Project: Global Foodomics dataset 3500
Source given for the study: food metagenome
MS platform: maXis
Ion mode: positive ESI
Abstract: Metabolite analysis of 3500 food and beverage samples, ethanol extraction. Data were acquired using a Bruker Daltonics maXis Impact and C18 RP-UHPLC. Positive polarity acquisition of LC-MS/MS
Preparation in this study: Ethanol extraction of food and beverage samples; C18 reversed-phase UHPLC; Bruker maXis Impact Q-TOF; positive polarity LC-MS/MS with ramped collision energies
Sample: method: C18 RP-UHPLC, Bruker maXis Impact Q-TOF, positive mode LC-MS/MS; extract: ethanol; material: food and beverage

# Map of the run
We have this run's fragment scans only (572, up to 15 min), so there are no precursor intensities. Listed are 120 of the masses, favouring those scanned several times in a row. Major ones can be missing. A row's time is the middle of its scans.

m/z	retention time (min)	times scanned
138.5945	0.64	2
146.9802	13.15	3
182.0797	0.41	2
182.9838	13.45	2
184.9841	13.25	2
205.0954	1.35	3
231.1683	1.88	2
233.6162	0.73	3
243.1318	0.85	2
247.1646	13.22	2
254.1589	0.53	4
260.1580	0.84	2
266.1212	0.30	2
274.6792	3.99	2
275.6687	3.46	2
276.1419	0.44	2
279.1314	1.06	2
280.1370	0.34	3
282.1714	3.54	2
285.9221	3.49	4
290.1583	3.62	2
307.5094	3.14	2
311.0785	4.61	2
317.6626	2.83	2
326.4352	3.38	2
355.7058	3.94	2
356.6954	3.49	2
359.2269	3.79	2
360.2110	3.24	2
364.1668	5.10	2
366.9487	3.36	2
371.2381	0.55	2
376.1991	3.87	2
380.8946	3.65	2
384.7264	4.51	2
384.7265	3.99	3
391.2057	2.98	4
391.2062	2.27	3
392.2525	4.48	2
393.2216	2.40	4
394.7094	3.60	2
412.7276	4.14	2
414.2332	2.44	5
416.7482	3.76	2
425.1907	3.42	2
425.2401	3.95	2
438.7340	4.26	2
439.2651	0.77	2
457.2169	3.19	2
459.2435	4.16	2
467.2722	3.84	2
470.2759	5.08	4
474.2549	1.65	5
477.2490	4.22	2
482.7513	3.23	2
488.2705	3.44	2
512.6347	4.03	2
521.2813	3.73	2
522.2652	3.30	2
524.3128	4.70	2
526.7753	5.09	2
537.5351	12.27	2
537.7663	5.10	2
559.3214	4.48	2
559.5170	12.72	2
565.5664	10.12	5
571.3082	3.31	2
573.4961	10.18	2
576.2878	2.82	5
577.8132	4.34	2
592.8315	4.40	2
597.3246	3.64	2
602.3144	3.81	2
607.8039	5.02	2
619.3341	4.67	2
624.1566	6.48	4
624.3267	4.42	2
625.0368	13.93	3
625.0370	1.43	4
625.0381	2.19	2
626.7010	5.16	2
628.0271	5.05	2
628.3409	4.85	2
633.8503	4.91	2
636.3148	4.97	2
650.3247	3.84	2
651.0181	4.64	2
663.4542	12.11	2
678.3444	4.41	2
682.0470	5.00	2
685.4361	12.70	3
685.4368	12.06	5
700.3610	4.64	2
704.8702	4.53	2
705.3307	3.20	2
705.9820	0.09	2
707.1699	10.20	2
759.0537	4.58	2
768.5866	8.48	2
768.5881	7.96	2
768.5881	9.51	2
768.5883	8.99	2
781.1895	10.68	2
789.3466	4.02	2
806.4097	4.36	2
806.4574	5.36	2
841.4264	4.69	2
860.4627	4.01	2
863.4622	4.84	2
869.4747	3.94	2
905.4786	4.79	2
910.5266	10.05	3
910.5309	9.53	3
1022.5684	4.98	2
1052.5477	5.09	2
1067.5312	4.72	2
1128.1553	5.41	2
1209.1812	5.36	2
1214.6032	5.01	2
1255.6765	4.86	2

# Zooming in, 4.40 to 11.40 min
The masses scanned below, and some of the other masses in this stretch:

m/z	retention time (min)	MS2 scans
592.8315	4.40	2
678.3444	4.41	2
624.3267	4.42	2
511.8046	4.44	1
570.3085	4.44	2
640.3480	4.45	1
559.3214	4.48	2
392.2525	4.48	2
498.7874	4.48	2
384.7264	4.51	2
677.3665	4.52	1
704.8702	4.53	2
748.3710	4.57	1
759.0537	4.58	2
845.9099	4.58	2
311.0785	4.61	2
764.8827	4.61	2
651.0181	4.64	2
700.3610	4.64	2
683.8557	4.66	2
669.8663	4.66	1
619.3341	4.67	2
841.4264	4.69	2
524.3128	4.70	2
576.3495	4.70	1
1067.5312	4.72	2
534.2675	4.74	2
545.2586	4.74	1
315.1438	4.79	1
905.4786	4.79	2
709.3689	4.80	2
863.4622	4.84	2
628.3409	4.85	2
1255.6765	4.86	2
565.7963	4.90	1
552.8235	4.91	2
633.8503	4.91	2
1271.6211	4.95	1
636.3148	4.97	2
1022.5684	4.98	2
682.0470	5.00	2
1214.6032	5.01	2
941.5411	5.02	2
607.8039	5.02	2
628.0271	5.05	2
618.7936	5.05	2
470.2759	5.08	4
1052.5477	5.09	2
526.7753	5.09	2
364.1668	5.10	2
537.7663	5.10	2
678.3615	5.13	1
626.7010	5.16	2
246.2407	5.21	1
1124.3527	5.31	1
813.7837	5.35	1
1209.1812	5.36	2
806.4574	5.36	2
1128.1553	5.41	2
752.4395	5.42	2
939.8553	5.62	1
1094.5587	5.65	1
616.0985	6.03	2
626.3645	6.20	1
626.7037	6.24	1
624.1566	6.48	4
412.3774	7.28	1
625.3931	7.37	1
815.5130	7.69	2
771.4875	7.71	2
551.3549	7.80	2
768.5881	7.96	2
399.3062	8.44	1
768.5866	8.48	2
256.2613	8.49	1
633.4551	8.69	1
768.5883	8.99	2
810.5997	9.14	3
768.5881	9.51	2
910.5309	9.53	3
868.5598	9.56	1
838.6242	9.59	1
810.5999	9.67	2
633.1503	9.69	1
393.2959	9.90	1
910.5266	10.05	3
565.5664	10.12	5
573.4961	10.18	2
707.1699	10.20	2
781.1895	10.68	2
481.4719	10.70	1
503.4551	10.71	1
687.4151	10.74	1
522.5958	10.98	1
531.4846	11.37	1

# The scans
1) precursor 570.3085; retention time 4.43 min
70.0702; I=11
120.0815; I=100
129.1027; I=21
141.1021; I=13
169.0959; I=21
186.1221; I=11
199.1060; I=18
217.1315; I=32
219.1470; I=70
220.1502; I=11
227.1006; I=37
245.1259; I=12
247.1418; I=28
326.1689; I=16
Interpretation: Low-mass fragments fit 129.1027 C6H13N2O+, 120.0815 C8H10N+. Possible markers: 120.0815 (phenylalanine immonium).

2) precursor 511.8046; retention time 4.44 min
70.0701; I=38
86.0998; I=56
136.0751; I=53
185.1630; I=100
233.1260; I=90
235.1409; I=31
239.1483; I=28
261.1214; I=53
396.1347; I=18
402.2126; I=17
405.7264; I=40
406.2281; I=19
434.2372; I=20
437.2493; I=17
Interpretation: Unknown.

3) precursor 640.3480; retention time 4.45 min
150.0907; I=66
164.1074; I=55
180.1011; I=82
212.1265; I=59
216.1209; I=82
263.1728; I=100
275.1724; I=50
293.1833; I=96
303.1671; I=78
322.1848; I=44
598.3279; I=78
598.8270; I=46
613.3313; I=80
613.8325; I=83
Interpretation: Low-mass fragments fit 164.1074 C10H14NO+.

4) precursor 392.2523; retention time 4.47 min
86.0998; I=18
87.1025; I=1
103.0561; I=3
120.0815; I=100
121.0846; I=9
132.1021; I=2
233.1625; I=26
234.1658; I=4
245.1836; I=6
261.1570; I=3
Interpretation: Tentatively Phe-Leu-Ile, CCC(C)C(NC(=O)C(CC(C)C)NC(=O)C(N)Cc1ccccc1)C(=O)O or a related isomer (C21H33N3O4, [M+H]+). Likely class: Polypeptides.

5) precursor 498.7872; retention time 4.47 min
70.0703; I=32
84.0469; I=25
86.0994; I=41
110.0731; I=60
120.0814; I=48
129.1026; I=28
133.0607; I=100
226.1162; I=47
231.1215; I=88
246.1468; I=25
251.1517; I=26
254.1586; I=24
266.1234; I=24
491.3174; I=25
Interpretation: Low-mass fragments fit 129.1026 C6H13N2O+, 120.0814 C8H10N+. Possible markers: 120.0814 (phenylalanine immonium).

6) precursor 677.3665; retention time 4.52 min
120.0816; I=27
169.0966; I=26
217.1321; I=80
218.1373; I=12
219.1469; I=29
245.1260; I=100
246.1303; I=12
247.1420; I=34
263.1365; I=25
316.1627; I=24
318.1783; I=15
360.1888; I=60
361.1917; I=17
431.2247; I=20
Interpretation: Assigned ions: 360.1888 C14H26N5O6+, 120.0816 C8H10N+. [M+H]+ of C36H48N6O7; probably CC(NC(=O)C(NC(=O)C(N)Cc1ccccc1)C(C)C)C(=O)N1CCCC1C(=O)NC(Cc1ccccc1)C(=O)N1CCCC1C(=O)O or a near isomer. Likely class: Polypeptides.

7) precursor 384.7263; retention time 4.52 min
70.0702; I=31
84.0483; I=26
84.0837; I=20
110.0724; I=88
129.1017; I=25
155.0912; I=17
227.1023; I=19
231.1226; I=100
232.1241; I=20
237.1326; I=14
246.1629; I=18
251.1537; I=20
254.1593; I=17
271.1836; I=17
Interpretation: No confident match or formula.

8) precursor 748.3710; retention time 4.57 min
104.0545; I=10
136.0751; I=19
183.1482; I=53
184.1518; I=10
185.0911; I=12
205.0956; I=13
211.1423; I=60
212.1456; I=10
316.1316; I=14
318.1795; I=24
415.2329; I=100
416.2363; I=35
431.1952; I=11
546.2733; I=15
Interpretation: Fragments: 185.0911 C8H13N2O3+, 183.1482 C10H19N2O+, 136.0751 C8H10NO+. Tentatively CSCCC(NC(=O)C(NC(=O)C(N)C(C)O)C(C)O)C(=O)N1CCCC1C(=O)NC(CC(C)C)C(=O)NC(Cc1c[nH]c2ccccc12)C(=O)O or a related isomer (C35H53N7O9S, [M+H]+). Likely class: Carboxylic acids and derivatives.

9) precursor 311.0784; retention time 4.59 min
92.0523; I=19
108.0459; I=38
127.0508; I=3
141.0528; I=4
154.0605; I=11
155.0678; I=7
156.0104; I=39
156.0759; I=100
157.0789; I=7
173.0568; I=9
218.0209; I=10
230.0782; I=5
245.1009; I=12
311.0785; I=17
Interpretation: [M+H]+ of C12H14N4O4S, probably Sulfadimethoxine, COc1cc(NS(=O)(=O)c2ccc(N)cc2)nc(OC)n1. Likely class: Benzene and substituted derivatives.
Possible structures for C12H14N4O4S [M+H]+ (probability): Sulfadimethoxine, COc1cc(NS(=O)(=O)c2ccc(N)cc2)nc(OC)n1 0.79 | sulphamoprine, COc1cc(OC)nc(NS(=O)(=O)c2ccc(N)cc2)n1 0.09 | Sulfadoxine, COc1ncnc(NS(=O)(=O)c2ccc(N)cc2)c1OC 0.05 | not listed 0.07

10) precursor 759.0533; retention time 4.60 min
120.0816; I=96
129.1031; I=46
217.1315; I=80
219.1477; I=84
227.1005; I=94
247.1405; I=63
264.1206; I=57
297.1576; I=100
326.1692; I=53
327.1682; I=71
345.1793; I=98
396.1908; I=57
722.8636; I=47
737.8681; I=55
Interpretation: Low-mass fragments fit 129.1031 C6H13N2O+, 120.0816 C8H10N+. Possible markers: 120.0816 (phenylalanine immonium).

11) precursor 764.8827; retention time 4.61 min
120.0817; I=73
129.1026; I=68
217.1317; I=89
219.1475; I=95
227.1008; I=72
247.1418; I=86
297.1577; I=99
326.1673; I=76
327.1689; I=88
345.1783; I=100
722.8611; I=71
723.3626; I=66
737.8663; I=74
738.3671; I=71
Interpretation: Low-mass fragments fit 129.1026 C6H13N2O+, 120.0817 C8H10N+. Possible markers: 120.0817 (phenylalanine immonium).

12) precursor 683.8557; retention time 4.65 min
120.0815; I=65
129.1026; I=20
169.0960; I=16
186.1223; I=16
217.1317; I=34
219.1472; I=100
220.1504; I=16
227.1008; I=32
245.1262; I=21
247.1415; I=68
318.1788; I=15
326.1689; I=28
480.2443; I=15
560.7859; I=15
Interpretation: Low-mass fragments fit 129.1026 C6H13N2O+, 120.0815 C8H10N+. Possible markers: 120.0815 (phenylalanine immonium).

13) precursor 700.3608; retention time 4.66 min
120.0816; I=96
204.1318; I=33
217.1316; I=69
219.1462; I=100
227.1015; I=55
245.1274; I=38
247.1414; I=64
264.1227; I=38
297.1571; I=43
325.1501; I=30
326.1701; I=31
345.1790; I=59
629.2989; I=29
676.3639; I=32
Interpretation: Low-mass fragments fit 120.0816 C8H10N+. Possible markers: 120.0816 (phenylalanine immonium).

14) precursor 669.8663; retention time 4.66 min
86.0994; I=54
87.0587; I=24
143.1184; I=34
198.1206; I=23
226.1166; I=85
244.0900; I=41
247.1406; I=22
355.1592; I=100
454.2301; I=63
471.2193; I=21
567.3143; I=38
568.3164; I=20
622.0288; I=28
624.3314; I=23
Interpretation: Low-mass fragments fit 143.1184 C7H15N2O+.

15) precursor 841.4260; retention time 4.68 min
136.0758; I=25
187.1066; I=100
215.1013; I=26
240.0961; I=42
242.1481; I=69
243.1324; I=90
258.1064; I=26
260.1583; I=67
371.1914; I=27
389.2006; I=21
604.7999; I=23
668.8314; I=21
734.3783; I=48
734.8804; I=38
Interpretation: Low-mass fragments fit 136.0758 C8H10NO+. Possible markers: 136.0758 (tyrosine immonium).

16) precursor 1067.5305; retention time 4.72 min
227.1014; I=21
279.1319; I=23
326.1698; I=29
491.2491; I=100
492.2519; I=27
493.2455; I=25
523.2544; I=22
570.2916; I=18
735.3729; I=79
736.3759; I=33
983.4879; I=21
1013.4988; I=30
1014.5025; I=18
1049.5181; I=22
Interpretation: Neutral losses: H2O to 1049.5181, 3 H2O to 1013.4988.

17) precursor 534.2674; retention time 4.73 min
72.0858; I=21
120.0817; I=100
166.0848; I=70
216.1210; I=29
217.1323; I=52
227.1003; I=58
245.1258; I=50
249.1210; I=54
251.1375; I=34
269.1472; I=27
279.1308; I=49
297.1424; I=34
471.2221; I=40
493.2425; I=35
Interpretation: Low-mass fragments fit 120.0817 C8H10N+. Possible markers: 120.0817 (phenylalanine immonium).

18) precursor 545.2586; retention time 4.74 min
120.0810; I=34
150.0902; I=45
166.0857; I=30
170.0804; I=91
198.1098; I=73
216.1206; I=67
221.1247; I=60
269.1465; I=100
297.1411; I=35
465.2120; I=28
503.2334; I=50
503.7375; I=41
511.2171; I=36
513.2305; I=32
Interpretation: Neutral losses: CH4O to 513.2305. Low-mass fragments fit 120.0810 C8H10N+. Possible markers: 120.0810 (phenylalanine immonium).

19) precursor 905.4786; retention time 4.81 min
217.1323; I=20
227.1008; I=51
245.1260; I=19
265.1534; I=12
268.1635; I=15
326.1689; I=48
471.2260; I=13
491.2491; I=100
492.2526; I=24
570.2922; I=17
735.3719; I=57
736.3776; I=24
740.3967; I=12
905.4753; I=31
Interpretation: [M+H]+ of C46H64N8O11; probably CC(NC(=O)C(N)C(C)C)C(=O)N1CCCC1C(=O)NC(Cc1ccccc1)C(=O)N1CCCC1C(=O)NC(CCC(=O)O)C(=O)NC(C(=O)NC(Cc1ccccc1)C(=O)O)C(C)C or a near isomer. Likely class: Carboxylic acids and derivatives.

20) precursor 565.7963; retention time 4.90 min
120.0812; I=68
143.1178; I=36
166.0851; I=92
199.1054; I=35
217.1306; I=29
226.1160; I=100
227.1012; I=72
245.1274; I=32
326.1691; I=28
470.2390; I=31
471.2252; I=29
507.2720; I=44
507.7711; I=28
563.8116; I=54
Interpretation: Low-mass fragments fit 120.0812 C8H10N+. Possible markers: 120.0812 (phenylalanine immonium).

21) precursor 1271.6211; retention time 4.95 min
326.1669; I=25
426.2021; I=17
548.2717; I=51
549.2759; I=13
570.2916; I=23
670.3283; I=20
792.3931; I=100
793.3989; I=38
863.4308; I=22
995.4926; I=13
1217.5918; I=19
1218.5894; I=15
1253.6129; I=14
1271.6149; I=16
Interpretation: Neutral losses: H2O to 1253.6129, 3 H2O to 1217.5918.

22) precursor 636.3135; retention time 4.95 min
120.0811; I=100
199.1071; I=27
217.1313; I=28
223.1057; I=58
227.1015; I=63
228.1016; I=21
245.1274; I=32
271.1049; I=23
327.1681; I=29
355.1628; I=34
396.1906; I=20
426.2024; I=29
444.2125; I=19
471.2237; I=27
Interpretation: Low-mass fragments fit 120.0811 C8H10N+. Possible markers: 120.0811 (phenylalanine immonium).

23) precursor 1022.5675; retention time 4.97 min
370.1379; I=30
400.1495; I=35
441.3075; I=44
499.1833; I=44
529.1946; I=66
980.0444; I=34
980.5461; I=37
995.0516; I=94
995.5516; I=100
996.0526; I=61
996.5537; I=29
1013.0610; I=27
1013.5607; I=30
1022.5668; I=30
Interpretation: Neutral losses: HCN to 995.5516.

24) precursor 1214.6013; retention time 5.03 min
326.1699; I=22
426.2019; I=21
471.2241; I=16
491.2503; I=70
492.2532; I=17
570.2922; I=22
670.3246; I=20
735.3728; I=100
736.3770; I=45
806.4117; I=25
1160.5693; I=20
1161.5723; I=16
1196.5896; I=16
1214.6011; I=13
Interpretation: Neutral losses: H2O to 1196.5896, 3 H2O to 1160.5693.

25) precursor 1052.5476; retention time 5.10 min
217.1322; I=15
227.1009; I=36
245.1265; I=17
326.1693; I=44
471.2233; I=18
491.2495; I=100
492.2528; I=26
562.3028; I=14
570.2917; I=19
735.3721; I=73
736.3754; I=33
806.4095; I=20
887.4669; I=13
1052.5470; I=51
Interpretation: Tentatively CC(NC(=O)C(NC(=O)C(N)Cc1ccccc1)C(C)C)C(=O)N1CCCC1C(=O)NC(Cc1ccccc1)C(=O)N1CCCC1C(=O)NC(CCC(=O)O)C(=O)NC(C(=O)NC(Cc1ccccc1)C(=O)O)C(C)C or a related isomer (C55H73N9O12, [M+H]+). Likely class: Carboxylic acids and derivatives.

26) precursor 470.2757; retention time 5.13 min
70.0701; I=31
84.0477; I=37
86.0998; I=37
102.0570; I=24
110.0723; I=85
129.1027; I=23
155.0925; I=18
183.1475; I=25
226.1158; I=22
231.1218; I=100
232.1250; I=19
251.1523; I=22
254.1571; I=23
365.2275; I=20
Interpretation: Low-mass fragments fit 129.1027 C6H13N2O+.

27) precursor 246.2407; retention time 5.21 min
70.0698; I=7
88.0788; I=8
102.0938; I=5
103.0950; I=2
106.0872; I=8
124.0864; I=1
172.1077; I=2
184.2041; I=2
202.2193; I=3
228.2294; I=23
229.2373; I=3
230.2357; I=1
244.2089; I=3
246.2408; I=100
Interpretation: Neutral losses: H2O to 228.2294.

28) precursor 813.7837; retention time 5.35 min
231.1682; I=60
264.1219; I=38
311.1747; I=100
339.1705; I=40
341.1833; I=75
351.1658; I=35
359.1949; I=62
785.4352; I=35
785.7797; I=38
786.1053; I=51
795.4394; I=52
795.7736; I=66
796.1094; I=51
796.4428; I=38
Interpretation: Neutral losses: H2O to 795.7736.

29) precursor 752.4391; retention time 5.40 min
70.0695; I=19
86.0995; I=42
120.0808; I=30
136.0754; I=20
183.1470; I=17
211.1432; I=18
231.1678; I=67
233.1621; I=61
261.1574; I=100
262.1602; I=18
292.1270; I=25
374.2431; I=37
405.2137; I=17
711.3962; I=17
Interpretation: Low-mass fragments fit 120.0808 C8H10N+. Possible markers: 120.0808 (phenylalanine immonium).

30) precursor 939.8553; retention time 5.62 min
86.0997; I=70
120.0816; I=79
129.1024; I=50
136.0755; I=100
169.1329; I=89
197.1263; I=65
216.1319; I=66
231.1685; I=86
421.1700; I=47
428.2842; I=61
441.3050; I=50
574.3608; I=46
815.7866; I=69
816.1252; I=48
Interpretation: Low-mass fragments fit 129.1024 C6H13N2O+, 120.0816 C8H10N+. Possible markers: 120.0816 (phenylalanine immonium).

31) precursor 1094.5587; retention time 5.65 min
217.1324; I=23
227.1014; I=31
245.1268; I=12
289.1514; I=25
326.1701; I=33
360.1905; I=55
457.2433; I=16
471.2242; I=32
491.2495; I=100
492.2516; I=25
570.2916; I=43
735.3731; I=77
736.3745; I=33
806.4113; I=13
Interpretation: Best ion formula, uncertain: C55H84NO21+. A better scan would help confirm this.
Possible structures for C55H83NO21 [M+H]+ (probability): avenacin A-1, CNc1ccccc1C(=O)OC1CC2(C)C(O)CC3(C)C4(C)CCC5C(C)(CO)C(OC6OCC(OC7OC(CO)C(O)C(O)C7O)C(O)C6OC6OC(CO)C(O)C(O)C6O)CCC5(C)C4CC4OC43C2CC1(C)C=O 0.35 | CNc1ccccc1C(=O)OC1CC2(C)CCC3(C)C4(C)CCC5C(C)(CO)C(OC6OCC(OC7OC(CO)C(O)C(O)C7O)C(O)C6OC6OC(CO)C(O)C(O)C6O)CCC5(C)C4CC4OC43C2(O)CC1(C)C=O 0.07 | CNc1ccc(C(=O)OC2CC3(C)CCC4(C)C5(C)CCC6C(C)(CO)C(OC7OCC(OC8OC(CO)C(O)C(O)C8O)C(O)C7OC7OC(CO)C(O)C(O)C7O)CCC6(C)C5CC5OC54C3(O)CC2(C)C=O)cc1 0.06 | not listed 0.52

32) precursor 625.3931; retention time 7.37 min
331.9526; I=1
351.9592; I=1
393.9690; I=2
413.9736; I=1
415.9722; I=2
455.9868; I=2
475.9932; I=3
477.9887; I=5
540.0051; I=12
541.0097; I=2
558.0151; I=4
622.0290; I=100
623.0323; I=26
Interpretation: Best ion formula, uncertain: C32H58NaO10+. This ion alone may not settle the call. Some main peaks are unassigned, so the spectrum may be mixed.

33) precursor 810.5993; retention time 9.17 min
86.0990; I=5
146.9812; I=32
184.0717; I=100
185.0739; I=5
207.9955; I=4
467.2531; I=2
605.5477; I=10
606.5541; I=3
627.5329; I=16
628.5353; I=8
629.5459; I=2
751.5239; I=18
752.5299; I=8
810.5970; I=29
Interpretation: Fragments: 751.5239 C41H77NaO8P+, 146.9812 C2H5NaO4P+. Composition C44H86NNaO8P+; not identified further.

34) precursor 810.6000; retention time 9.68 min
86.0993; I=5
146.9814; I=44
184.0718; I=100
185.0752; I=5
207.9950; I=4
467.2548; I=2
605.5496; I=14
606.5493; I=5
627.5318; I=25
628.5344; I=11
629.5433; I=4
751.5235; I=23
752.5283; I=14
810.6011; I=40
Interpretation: Assigned ions: 751.5235 C41H77NaO8P+, 146.9814 C2H5NaO4P+. Composition C44H86NNaO8P+; not identified further.

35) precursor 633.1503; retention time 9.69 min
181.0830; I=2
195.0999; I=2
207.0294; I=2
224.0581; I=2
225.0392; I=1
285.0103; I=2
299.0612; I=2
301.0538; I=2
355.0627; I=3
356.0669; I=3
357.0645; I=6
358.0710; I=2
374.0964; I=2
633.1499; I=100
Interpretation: Likely siloxane background ion. A better scan would help confirm this.

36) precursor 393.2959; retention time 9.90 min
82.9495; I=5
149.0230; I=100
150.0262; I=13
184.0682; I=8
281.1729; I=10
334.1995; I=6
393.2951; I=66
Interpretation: C22H42NaO4+; most likely C22H42O4 as [M+Na]+. No structure assigned.

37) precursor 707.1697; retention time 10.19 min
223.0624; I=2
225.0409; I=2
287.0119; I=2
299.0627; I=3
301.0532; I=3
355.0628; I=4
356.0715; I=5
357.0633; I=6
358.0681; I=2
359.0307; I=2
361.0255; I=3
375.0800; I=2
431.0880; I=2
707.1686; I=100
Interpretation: Likely siloxane background ion. A better scan would help confirm this.

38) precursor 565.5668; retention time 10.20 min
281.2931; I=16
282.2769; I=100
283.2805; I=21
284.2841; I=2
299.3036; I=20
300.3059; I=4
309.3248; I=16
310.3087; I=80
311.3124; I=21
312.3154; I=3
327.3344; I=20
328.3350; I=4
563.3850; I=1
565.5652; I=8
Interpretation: Best ion formula, uncertain: C36H73N2O2+. This spectrum alone may not be enough to confirm it.

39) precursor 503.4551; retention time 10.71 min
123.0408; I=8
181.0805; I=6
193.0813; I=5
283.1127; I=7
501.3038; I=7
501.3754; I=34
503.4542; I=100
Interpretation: Composition C30H60N2NaO2+; not identified further. This ion alone may not settle the call.

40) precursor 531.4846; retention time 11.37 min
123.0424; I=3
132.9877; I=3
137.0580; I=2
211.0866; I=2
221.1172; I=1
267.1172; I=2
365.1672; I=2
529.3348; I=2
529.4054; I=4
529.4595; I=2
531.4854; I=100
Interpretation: Composition C32H64N2NaO2+; not identified further. This ion alone may not settle the call.

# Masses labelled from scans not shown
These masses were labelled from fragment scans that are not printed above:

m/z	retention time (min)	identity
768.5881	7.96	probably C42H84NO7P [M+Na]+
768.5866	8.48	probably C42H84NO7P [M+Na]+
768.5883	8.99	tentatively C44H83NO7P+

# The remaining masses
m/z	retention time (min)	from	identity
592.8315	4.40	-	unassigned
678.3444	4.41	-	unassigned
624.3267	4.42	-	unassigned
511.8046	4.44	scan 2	unassigned
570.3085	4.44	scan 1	unassigned
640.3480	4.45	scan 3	unassigned
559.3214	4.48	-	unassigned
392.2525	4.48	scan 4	tentatively Phe-Leu-Ile or an isomer, C21H33N3O4 [M+H]+
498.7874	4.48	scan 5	unassigned
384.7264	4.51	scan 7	unassigned
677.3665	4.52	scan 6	likely CC(NC(=O)C(NC(=O)C(N)Cc1ccccc1)C(C)C)C(=O)N1CCCC1C(=O)NC(Cc1ccccc1)C(=O)N1CCCC1C(=O)O or an isomer, C36H48N6O7 [M+H]+
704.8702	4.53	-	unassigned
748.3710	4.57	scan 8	tentatively CSCCC(NC(=O)C(NC(=O)C(N)C(C)O)C(C)O)C(=O)N1CCCC1C(=O)NC(CC(C)C)C(=O)NC(Cc1c[nH]c2ccccc12)C(=O)O or an isomer, C35H53N7O9S [M+H]+
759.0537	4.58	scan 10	unassigned
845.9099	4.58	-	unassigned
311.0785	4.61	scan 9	likely Sulfadimethoxine, C12H14N4O4S [M+H]+, often an added standard
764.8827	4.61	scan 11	unassigned
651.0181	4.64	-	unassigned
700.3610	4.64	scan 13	unassigned
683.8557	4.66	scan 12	unassigned
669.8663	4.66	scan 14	unassigned
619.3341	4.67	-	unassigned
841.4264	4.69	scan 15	unassigned
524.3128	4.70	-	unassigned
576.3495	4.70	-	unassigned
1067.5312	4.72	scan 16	unassigned
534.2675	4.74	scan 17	unassigned
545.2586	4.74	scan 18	unassigned
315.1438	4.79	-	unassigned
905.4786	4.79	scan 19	likely CC(NC(=O)C(N)C(C)C)C(=O)N1CCCC1C(=O)NC(Cc1ccccc1)C(=O)N1CCCC1C(=O)NC(CCC(=O)O)C(=O)NC(C(=O)NC(Cc1ccccc1)C(=O)O)C(C)C or an isomer, C46H64N8O11 [M+H]+
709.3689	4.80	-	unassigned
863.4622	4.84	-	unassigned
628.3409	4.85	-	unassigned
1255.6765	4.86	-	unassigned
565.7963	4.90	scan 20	unassigned
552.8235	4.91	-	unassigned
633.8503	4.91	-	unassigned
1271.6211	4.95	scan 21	unassigned
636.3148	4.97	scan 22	unassigned
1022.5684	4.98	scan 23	unassigned
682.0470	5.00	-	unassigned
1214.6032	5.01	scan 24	unassigned
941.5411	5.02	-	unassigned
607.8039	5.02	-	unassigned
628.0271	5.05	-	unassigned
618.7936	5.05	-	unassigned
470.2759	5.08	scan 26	unassigned
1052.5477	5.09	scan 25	tentatively CC(NC(=O)C(NC(=O)C(N)Cc1ccccc1)C(C)C)C(=O)N1CCCC1C(=O)NC(Cc1ccccc1)C(=O)N1CCCC1C(=O)NC(CCC(=O)O)C(=O)NC(C(=O)NC(Cc1ccccc1)C(=O)O)C(C)C or an isomer, C55H73N9O12 [M+H]+
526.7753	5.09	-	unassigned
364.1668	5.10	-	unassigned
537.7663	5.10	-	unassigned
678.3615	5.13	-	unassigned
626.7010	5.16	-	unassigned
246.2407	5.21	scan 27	unassigned
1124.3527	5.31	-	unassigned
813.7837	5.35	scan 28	unassigned
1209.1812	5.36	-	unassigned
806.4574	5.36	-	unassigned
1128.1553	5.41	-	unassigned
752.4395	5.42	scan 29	unassigned
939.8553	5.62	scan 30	unassigned
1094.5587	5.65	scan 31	tentatively C55H84NO21+
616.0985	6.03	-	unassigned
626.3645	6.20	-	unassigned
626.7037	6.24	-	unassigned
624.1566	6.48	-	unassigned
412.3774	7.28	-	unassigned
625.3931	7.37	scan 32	tentatively C32H58NaO10+ (the spectrum may be mixed)
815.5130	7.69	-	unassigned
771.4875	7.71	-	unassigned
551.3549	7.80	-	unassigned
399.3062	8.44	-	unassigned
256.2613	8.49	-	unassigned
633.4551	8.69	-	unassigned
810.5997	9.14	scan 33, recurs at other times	probably C44H86NNaO8P+ (perhaps background, or a peak's tail)
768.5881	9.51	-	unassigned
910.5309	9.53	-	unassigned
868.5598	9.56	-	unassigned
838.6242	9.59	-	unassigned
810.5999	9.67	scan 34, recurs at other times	C44H86NNaO8P+ (perhaps background, or a peak's tail)
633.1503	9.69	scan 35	probably a siloxane background ion
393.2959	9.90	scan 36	probably C22H42O4 [M+Na]+
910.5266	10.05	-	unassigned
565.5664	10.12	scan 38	tentatively C36H73N2O2+
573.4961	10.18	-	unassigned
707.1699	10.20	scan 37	probably a siloxane background ion
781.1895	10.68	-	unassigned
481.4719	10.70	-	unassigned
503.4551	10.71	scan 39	probably C30H60N2NaO2+
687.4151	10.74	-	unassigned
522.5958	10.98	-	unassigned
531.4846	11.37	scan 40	probably C32H64N2NaO2+